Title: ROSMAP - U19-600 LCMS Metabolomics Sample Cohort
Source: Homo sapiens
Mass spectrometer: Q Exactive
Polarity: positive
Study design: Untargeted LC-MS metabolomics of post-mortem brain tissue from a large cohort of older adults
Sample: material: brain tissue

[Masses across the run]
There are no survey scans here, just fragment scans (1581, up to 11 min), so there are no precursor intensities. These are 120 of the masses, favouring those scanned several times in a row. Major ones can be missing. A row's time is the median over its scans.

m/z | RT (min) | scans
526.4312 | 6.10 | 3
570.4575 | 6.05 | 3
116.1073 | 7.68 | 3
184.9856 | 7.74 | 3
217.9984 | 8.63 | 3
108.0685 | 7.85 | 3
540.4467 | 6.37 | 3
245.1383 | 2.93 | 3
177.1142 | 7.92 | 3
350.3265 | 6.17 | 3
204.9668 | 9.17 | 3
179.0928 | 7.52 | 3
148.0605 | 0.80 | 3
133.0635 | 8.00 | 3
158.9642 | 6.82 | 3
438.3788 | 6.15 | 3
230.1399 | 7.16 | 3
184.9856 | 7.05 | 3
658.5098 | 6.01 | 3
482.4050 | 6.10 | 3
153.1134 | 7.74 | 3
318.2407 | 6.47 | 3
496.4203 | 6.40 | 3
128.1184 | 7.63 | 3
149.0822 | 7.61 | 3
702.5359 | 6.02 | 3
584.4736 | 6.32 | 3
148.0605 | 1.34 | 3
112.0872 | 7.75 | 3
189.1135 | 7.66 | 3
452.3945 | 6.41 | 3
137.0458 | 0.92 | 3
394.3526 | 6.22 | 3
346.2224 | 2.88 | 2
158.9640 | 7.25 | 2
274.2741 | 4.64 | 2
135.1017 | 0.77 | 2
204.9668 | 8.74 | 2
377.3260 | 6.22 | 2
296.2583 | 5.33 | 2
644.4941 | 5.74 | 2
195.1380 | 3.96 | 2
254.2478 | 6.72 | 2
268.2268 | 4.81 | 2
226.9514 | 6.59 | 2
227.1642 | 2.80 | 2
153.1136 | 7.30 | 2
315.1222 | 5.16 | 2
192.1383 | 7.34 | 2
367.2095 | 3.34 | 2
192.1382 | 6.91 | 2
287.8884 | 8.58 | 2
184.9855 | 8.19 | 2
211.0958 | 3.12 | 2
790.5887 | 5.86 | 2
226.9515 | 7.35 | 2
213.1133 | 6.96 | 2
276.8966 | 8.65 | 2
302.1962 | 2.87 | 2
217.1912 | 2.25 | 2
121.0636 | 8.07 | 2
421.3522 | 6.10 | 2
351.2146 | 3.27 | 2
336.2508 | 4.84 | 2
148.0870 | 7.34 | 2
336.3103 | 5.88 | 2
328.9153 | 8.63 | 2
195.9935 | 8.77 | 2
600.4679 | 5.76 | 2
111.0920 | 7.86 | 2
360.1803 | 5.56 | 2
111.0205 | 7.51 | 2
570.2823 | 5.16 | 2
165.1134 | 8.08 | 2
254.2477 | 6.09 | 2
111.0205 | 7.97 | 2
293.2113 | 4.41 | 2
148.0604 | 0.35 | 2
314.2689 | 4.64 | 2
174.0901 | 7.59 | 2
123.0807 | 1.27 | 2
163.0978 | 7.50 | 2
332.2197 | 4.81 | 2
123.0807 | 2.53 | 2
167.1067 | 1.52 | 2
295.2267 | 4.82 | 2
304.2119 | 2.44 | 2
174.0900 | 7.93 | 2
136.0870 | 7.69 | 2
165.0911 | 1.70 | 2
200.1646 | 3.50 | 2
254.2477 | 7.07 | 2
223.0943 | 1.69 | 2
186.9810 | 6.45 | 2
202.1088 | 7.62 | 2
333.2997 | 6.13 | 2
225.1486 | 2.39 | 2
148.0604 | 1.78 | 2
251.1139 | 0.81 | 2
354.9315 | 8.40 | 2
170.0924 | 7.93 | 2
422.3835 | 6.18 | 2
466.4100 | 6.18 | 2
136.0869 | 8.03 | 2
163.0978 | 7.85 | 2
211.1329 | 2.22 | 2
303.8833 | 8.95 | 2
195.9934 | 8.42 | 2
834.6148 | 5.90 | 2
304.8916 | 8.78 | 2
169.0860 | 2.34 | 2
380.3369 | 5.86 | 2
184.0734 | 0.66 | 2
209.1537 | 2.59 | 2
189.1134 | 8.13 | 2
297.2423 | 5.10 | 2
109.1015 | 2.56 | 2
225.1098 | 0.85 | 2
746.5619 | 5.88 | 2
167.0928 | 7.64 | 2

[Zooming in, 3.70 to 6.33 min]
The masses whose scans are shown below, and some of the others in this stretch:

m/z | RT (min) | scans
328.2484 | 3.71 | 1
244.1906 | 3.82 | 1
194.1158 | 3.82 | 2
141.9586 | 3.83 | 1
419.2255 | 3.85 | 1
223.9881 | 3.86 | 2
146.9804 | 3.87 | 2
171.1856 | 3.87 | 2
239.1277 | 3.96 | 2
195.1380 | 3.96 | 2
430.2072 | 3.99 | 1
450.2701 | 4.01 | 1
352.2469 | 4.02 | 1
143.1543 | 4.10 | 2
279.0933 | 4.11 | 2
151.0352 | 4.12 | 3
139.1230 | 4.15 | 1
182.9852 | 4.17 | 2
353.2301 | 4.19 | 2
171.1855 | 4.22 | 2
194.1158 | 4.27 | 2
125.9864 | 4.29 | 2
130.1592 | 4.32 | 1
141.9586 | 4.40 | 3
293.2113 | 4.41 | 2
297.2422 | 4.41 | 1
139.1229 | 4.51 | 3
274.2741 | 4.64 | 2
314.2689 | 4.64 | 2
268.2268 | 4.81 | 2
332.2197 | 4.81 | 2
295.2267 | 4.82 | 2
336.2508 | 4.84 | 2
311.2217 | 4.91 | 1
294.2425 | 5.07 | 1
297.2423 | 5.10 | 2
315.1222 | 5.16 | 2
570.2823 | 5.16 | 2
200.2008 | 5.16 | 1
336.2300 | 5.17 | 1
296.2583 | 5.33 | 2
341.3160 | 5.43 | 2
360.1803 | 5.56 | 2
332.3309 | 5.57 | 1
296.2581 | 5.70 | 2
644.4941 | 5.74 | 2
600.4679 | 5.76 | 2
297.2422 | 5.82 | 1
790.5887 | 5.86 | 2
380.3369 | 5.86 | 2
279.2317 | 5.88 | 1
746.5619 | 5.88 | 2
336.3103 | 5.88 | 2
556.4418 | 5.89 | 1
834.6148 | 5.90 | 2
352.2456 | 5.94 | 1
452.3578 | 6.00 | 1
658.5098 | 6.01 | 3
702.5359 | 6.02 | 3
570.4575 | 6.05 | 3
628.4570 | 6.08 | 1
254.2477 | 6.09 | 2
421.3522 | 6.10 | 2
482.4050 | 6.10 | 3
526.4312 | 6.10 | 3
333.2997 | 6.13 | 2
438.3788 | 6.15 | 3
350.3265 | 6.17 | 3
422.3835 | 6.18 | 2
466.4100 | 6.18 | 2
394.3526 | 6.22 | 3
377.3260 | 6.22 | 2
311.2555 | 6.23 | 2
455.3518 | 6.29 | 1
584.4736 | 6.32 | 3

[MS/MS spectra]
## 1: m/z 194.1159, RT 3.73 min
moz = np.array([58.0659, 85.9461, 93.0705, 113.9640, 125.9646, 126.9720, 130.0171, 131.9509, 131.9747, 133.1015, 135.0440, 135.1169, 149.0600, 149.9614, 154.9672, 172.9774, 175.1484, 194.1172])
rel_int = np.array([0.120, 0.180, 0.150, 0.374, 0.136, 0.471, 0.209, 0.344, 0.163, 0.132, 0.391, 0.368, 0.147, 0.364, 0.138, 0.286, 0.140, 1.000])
Likely inorganic or metal-containing ion. This scan alone may not settle the call.

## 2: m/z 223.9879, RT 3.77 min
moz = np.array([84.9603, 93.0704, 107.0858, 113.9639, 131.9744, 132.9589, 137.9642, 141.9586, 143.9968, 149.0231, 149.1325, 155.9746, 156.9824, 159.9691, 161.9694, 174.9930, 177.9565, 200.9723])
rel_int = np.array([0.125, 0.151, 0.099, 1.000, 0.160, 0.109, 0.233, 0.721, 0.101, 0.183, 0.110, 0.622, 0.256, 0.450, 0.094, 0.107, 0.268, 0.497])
Likely inorganic or metal-containing ion.

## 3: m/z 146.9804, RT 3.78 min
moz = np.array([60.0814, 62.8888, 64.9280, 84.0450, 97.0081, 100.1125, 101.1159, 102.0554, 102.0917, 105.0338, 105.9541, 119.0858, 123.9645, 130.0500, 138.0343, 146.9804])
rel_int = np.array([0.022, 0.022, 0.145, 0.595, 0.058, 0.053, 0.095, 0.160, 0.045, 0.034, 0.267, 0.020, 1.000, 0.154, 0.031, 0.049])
Likely inorganic or metal-containing ion.

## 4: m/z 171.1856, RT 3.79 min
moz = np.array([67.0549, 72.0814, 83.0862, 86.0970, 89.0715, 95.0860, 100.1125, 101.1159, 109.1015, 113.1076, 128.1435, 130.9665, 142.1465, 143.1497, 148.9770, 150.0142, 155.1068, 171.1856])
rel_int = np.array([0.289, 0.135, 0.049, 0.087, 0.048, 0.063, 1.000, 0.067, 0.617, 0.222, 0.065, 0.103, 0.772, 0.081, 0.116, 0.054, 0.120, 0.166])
Likely formula C10H22N2 ([M+H]+, ion C10H23N2+).
Annotated peaks:
- 67.0549 C5H7+
- 72.0814 C4H10N+ (loss of C6H13N)
- 83.0862 C6H11+ (loss of C4H12N2)
- 86.0970 C5H12N+ (loss of C5H11N)
- 100.1125 C6H14N+ (loss of C4H9N)
- 113.1076 C6H13N2+ (loss of C4H10)
- 128.1435 C8H18N+ (loss of C2H5N)
- 171.1856 C10H23N2+ precursor

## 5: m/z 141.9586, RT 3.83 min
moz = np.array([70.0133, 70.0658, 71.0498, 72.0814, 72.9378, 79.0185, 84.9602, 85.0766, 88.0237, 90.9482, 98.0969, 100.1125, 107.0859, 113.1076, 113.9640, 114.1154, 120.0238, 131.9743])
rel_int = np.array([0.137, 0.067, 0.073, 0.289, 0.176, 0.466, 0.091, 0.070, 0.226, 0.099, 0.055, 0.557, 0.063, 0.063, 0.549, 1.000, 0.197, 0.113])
Likely iron adduct ion: FeC3H4NO2+. This scan alone may not settle the call.

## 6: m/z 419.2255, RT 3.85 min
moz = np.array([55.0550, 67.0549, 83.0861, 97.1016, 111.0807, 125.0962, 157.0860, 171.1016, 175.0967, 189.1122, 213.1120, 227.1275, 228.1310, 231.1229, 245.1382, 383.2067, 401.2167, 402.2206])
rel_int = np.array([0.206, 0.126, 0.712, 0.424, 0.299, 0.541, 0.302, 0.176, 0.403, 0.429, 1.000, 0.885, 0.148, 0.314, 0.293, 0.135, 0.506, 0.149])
Tentative composition C20H35O9+.
Annotated peaks:
- 55.0550 C4H7+
- 67.0549 C5H7+
- 83.0861 C6H11+
- 97.1016 C7H13+
- 111.0807 C7H11O+
- 125.0962 C8H13O+
- 157.0860 C8H13O3+
- 171.1016 C9H15O3+
- 175.0967 C8H15O4+
- 189.1122 C9H17O4+
- 213.1120 C11H17O4+
- 227.1275 C12H19O4+ (loss of C8H16O5)
- 231.1229 C11H19O5+ (loss of C9H16O4)
- 245.1382 C12H21O5+ (loss of C8H14O4)
- 383.2067 C20H31O7+ (loss of 2 H2O)

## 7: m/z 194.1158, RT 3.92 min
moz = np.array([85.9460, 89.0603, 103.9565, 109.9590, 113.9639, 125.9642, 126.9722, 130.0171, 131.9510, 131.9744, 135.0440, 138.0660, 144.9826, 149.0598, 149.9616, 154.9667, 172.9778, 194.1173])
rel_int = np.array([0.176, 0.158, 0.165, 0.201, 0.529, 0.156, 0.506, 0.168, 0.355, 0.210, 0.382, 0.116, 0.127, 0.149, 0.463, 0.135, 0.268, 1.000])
Likely inorganic or metal-containing ion. This scan alone may not settle the call.

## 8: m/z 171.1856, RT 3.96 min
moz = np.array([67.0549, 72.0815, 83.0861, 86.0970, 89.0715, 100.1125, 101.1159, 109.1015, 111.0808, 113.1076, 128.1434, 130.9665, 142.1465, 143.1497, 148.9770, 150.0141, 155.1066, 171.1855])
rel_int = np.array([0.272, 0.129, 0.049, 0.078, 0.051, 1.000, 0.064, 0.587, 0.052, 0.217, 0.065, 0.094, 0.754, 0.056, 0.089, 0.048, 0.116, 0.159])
Likely formula C10H22N2 ([M+H]+, ion C10H23N2+).
Annotated peaks:
- 67.0549 C5H7+
- 72.0815 C4H10N+ (loss of C6H13N)
- 83.0861 C6H11+ (loss of C4H12N2)
- 86.0970 C5H12N+ (loss of C5H11N)
- 100.1125 C6H14N+ (loss of C4H9N)
- 113.1076 C6H13N2+ (loss of C4H10)
- 128.1434 C8H18N+ (loss of C2H5N)
- 171.1855 C10H23N2+ precursor

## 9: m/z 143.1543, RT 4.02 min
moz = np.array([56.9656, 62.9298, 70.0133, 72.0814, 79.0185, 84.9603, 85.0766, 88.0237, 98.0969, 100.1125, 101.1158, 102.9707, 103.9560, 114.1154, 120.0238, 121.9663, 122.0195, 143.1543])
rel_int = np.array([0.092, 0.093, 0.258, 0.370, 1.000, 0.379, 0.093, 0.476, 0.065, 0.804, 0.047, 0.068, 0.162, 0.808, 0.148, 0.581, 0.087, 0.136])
Likely formula C8H18N2 ([M+H]+, ion C8H19N2+). Much of the strong signal is not assigned to this ion.

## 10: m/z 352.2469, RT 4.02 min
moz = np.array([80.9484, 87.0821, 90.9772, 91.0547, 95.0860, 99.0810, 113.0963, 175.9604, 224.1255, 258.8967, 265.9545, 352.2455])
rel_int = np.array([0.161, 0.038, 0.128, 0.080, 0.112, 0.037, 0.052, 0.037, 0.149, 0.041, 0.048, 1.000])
Small ions: 113.0963 C7H13O+, 99.0810 C6H11O+, 95.0860 C7H11+, 91.0547 C7H7+. Commonly read as 91.0547 (benzyl or tropylium), though other structures fit.

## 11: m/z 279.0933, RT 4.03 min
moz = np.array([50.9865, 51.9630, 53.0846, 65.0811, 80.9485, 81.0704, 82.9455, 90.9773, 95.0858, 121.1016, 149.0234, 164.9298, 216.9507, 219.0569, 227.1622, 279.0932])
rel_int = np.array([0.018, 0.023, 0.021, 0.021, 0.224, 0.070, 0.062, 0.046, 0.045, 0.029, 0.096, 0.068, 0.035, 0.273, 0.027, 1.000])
The ion is C18H16OP+. This scan alone may not settle the call.

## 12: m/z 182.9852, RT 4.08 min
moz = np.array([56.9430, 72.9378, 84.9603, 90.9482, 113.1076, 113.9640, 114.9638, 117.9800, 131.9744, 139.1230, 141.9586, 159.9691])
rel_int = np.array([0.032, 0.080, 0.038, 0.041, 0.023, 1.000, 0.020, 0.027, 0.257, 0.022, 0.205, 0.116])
Likely inorganic or metal-containing ion.

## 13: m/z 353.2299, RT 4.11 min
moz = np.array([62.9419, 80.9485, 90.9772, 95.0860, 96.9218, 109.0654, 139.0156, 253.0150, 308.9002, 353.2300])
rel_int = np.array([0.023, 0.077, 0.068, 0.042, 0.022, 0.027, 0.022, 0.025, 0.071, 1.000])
The ion is C18H34NaO5+. This ion alone may not settle the call.

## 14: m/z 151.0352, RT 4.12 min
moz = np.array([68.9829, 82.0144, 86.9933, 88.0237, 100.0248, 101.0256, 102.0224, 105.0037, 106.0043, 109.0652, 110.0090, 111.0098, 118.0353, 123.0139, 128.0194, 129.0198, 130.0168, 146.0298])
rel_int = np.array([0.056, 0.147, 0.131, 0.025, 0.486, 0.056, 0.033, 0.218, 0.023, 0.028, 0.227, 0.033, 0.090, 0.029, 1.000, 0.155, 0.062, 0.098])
Likely magnesium adduct ion: MgC5H7N2O2+.

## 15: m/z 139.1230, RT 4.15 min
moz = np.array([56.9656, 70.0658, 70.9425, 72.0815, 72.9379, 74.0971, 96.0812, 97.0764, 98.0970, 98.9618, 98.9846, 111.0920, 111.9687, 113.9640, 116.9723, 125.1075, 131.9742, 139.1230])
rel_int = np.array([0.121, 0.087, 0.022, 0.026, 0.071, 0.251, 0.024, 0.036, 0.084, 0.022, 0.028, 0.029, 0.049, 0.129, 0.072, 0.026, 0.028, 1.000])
Tentative composition C8H15N2+. This spectrum alone may not be enough to confirm it.
Annotated peaks:
- 70.0658 C4H8N+ (loss of C4H7N)
- 72.0815 C4H10N+ (loss of C4H5N)
- 74.0971 C4H12N+ (loss of C4H3N)
- 96.0812 C6H10N+ (loss of C2H5N)
- 97.0764 C5H9N2+ (loss of C3H6)
- 98.0970 C6H12N+ (loss of C2H3N)
- 111.0920 C6H11N2+ (loss of C2H4)
- 125.1075 C7H13N2+ (loss of CH2)
- 139.1230 C8H15N2+ precursor

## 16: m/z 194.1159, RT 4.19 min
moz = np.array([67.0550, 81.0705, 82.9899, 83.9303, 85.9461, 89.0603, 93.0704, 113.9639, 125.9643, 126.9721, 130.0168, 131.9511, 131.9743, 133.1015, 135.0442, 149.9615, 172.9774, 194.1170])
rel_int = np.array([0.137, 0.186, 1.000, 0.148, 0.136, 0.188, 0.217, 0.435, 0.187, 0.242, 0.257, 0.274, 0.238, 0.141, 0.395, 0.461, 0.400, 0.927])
Likely inorganic or metal-containing ion. This scan alone may not settle the call.

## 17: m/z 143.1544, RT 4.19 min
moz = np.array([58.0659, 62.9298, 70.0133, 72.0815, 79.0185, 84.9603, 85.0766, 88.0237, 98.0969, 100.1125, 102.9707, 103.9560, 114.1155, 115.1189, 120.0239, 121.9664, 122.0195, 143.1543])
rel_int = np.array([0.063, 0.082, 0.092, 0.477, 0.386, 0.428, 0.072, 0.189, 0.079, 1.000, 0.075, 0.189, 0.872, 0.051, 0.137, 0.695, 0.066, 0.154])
Likely formula C8H18N2 ([M+H]+, ion C8H19N2+).
Annotated peaks:
- 58.0659 C3H8N+ (loss of C5H11N)
- 72.0815 C4H10N+ (loss of C4H9N)
- 85.0766 C4H9N2+ (loss of C4H10)
- 98.0969 C6H12N+ (loss of C2H7N)
- 100.1125 C6H14N+ (loss of C2H5N)
- 143.1543 C8H19N2+ precursor

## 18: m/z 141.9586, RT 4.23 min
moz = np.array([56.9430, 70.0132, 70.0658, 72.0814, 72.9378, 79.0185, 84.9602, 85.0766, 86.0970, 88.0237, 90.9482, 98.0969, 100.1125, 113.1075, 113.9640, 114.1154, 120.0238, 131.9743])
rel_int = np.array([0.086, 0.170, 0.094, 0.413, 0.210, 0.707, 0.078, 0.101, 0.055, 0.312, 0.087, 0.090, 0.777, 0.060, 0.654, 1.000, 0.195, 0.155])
Likely iron adduct ion: FeC3H4NO2+. This scan alone may not settle the call.

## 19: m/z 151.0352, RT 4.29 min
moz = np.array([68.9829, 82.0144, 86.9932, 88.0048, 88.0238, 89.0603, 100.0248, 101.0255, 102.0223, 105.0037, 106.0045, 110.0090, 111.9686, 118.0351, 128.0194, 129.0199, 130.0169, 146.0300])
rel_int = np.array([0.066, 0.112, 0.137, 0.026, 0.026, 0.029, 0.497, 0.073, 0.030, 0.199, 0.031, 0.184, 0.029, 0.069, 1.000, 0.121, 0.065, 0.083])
Likely magnesium adduct ion: MgC5H7N2O2+.

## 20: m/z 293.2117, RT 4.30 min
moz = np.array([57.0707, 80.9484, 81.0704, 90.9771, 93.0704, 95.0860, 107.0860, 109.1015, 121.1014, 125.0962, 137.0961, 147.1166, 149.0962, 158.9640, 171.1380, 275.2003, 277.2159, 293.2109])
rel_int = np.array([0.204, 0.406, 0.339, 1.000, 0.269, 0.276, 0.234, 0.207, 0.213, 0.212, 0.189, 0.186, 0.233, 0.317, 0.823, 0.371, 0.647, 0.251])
The ion is C18H29O3+.
Annotated peaks:
- 57.0707 C4H9+
- 81.0704 C6H9+
- 93.0704 C7H9+
- 95.0860 C7H11+ (loss of C11H18O3)
- 107.0860 C8H11+ (loss of C10H18O3)
- 109.1015 C8H13+ (loss of C10H16O3)
- 121.1014 C9H13+ (loss of C9H16O3)
- 125.0962 C8H13O+ (loss of C10H16O2)
- 137.0961 C9H13O+ (loss of C9H16O2)
- 147.1166 C11H15+ (loss of C7H14O3)
- 149.0962 C10H13O+ (loss of C8H16O2)
- 171.1380 C10H19O2+ (loss of C8H10O)
- 275.2003 C18H27O2+ (loss of H2O)
- 293.2109 C18H29O3+ precursor

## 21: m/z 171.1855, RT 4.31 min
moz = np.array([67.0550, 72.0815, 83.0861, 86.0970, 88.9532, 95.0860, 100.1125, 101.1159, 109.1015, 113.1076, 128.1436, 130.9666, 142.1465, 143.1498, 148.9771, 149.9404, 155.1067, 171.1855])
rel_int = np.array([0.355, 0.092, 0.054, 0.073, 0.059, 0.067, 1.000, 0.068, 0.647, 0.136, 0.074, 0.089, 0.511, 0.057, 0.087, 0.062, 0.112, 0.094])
Likely formula C10H22N2 ([M+H]+, ion C10H23N2+).
Annotated peaks:
- 67.0550 C5H7+
- 72.0815 C4H10N+ (loss of C6H13N)
- 83.0861 C6H11+ (loss of C4H12N2)
- 86.0970 C5H12N+ (loss of C5H11N)
- 100.1125 C6H14N+ (loss of C4H9N)
- 113.1076 C6H13N2+ (loss of C4H10)
- 128.1436 C8H18N+ (loss of C2H5N)
- 171.1855 C10H23N2+ precursor

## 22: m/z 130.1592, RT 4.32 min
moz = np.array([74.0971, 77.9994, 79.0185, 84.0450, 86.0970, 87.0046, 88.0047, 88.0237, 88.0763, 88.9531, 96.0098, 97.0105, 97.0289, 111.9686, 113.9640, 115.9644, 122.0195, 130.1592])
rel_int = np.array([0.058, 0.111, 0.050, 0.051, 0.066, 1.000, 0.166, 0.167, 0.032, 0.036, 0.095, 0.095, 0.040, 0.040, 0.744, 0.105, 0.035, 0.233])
Tentative composition C8H20N+. This scan alone may not settle the call. Much of the strong signal is not assigned to this ion.

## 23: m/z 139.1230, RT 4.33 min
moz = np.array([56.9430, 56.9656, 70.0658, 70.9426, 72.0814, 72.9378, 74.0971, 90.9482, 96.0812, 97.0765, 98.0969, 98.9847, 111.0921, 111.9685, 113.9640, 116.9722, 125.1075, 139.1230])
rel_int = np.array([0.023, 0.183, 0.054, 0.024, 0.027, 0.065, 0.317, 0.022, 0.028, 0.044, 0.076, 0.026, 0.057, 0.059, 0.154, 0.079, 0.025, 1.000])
Tentative composition C8H15N2+. This spectrum alone may not be enough to confirm it.
Annotated peaks:
- 70.0658 C4H8N+ (loss of C4H7N)
- 72.0814 C4H10N+ (loss of C4H5N)
- 74.0971 C4H12N+ (loss of C4H3N)
- 96.0812 C6H10N+ (loss of C2H5N)
- 97.0765 C5H9N2+ (loss of C3H6)
- 98.0969 C6H12N+ (loss of C2H3N)
- 111.0921 C6H11N2+ (loss of C2H4)
- 125.1075 C7H13N2+ (loss of CH2)
- 139.1230 C8H15N2+ precursor

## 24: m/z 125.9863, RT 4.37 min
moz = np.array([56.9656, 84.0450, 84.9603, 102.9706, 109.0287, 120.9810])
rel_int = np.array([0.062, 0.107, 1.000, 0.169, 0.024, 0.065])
Likely calcium adduct ion: CaC3H4NO2+.

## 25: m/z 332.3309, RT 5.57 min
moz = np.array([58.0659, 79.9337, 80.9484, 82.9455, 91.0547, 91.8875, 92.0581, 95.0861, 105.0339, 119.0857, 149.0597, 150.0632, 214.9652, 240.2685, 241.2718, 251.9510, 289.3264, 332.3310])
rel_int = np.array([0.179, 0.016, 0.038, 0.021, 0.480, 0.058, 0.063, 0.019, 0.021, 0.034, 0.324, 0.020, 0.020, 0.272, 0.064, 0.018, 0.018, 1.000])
The ion is C23H42N+. Likely class: Benzene and substituted derivatives.
Annotated peaks:
- 58.0659 C3H8N+
- 91.0547 C7H7+
- 95.0861 C7H11+
- 119.0857 C9H11+
- 240.2685 C16H34N+ (loss of C7H8)
- 332.3310 C23H42N+ precursor

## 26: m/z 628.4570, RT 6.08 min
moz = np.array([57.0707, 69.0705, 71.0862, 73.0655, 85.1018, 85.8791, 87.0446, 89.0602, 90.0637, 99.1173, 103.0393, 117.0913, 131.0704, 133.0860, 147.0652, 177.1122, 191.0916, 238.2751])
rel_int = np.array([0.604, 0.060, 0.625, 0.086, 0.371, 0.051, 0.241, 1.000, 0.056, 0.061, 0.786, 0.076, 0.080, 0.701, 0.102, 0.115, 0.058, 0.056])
Small ions: 133.0860 C6H13O3+, 131.0704 C6H11O3+, 117.0913 C6H13O2+, 103.0393 C4H7O3+, 99.1173 C7H15+, 89.0602 C4H9O2+, 87.0446 C4H7O2+, 85.1018 C6H13+, 69.0705 C5H9+. Commonly read as 133.0860 (polyethylene glycol unit), 89.0602 (polyethylene glycol unit), though other structures fit.

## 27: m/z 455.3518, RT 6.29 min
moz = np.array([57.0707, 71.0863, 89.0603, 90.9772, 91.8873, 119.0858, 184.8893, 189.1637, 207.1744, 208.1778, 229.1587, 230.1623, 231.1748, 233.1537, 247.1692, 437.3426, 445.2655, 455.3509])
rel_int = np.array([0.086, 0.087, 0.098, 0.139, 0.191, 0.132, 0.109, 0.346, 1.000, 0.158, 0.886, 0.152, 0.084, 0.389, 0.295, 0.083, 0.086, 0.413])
Tentative composition C30H47O3+.
Annotated peaks:
- 57.0707 C4H9+
- 71.0863 C5H11+
- 119.0858 C9H11+
- 189.1637 C14H21+
- 207.1744 C14H23O+
- 229.1587 C16H21O+
- 231.1748 C16H23O+
- 233.1537 C15H21O2+
- 247.1692 C16H23O2+
- 437.3426 C30H45O2+ (loss of H2O)
- 455.3509 C30H47O3+ precursor

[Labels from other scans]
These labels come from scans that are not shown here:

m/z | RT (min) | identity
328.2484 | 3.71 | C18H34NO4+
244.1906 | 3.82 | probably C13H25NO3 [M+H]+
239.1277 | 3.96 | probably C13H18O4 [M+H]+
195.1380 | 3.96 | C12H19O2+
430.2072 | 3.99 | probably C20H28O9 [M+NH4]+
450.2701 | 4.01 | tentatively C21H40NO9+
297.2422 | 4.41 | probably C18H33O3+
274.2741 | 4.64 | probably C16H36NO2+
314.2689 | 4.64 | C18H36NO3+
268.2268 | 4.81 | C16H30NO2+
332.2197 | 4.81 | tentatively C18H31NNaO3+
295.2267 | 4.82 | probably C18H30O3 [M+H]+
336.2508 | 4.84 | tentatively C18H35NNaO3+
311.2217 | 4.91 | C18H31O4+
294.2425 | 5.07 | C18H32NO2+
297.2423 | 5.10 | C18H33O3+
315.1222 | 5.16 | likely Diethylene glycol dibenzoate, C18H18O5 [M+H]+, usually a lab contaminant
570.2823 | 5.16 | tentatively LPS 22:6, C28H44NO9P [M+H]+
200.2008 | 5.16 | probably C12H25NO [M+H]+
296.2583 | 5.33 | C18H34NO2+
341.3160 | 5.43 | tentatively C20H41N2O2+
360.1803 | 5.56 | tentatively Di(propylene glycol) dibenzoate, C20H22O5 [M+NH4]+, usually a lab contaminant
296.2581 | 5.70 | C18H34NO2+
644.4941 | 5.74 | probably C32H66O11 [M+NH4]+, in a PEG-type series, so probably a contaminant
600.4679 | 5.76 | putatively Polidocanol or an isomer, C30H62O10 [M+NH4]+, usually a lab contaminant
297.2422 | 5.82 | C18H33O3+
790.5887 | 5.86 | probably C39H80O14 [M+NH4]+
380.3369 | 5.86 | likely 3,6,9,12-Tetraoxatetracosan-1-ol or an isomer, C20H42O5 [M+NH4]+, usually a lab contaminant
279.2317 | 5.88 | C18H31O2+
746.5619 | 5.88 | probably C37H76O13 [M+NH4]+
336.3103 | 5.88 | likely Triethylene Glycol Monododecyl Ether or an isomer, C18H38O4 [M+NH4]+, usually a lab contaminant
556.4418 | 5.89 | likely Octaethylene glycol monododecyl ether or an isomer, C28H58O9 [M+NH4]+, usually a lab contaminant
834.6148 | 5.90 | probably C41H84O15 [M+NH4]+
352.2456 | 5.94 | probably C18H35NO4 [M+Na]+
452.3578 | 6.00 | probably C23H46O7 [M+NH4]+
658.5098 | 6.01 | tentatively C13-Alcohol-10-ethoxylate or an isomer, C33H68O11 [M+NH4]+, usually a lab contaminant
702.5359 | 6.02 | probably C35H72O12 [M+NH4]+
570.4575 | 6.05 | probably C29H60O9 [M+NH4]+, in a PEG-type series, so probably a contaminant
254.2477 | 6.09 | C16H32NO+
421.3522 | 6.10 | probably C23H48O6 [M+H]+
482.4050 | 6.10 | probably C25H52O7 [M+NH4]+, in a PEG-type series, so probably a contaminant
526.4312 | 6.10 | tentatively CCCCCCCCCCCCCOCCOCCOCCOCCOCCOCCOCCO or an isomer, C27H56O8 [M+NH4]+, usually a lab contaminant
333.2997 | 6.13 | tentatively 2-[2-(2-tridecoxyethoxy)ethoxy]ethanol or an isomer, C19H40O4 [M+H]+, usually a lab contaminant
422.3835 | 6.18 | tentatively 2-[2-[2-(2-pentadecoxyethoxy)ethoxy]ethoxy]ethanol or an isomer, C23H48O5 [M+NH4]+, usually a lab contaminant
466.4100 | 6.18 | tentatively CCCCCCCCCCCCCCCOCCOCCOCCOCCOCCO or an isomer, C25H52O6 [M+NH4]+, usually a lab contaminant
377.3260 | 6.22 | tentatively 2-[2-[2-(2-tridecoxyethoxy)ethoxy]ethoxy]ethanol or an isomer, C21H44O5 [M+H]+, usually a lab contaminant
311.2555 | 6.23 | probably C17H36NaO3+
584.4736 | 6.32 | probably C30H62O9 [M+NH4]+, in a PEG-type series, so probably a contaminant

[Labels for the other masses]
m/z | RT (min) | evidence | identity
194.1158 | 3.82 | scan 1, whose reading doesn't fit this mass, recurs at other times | unknown (perhaps background, or a peak's tail)
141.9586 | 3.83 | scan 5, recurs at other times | probably an iron adduct ion (perhaps background, or a peak's tail)
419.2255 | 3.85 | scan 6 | tentatively C20H35O9+
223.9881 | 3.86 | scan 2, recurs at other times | probably an inorganic or metal-containing ion (perhaps background, or a peak's tail)
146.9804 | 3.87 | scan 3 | probably an inorganic or metal-containing ion
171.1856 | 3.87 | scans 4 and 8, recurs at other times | probably C10H22N2 [M+H]+ (perhaps background, or a peak's tail)
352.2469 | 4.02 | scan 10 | unknown
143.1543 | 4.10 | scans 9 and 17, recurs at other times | probably C8H18N2 [M+H]+ (the spectrum may be mixed) (perhaps background, or a peak's tail)
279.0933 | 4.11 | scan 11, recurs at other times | probably C18H16OP+ (perhaps background, or a peak's tail)
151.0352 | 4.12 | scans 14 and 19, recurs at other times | probably a magnesium adduct ion (perhaps background, or a peak's tail)
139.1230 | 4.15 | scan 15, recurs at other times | tentatively C8H15N2+ (perhaps background, or a peak's tail)
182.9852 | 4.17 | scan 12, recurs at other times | probably an inorganic or metal-containing ion (perhaps background, or a peak's tail)
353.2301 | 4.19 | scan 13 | probably C18H34NaO5+
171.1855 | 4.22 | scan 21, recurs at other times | probably C10H22N2 [M+H]+ (perhaps background, or a peak's tail)
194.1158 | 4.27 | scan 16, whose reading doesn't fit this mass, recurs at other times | unknown (perhaps background, or a peak's tail)
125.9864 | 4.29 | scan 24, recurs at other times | probably a calcium adduct ion (perhaps background, or a peak's tail)
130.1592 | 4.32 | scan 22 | tentatively C8H20N+ (the spectrum may be mixed)
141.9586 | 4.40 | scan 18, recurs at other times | probably an iron adduct ion (perhaps background, or a peak's tail)
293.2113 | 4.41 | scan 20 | C18H29O3+
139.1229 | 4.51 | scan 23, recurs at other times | tentatively C8H15N2+ (perhaps background, or a peak's tail)
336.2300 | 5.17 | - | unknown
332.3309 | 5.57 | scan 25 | C23H42N+
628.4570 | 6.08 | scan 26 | unknown
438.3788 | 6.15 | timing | probably [M+NH4]+ of the molecule that gives 421.3522 (C23H48O6)
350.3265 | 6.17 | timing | probably [M+NH4]+ of the molecule that gives 333.2997 (tentatively 2-[2-(2-tridecoxyethoxy)ethoxy]ethanol or an isomer), usually a lab contaminant
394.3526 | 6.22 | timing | probably [M+NH4]+ of the molecule that gives 377.3260 (C21H44O5), usually a lab contaminant
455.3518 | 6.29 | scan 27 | tentatively C30H47O3+

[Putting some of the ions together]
- At 6.10 min, 2 masses probably come from one molecule, C23H48O6: 421.3522 [M+H]+ and 438.3788 [M+NH4]+.
- At 6.13 min, 2 masses probably come from one molecule, tentatively 2-[2-(2-tridecoxyethoxy)ethoxy]ethanol or an isomer (C19H40O4), usually a lab contaminant: 333.2997 [M+H]+ and 350.3265 [M+NH4]+.
- At 6.22 min, 2 masses probably come from one molecule, tentatively 2-[2-[2-(2-tridecoxyethoxy)ethoxy]ethoxy]ethanol or an isomer (C21H44O5), usually a lab contaminant: 377.3260 [M+H]+ and 394.3526 [M+NH4]+.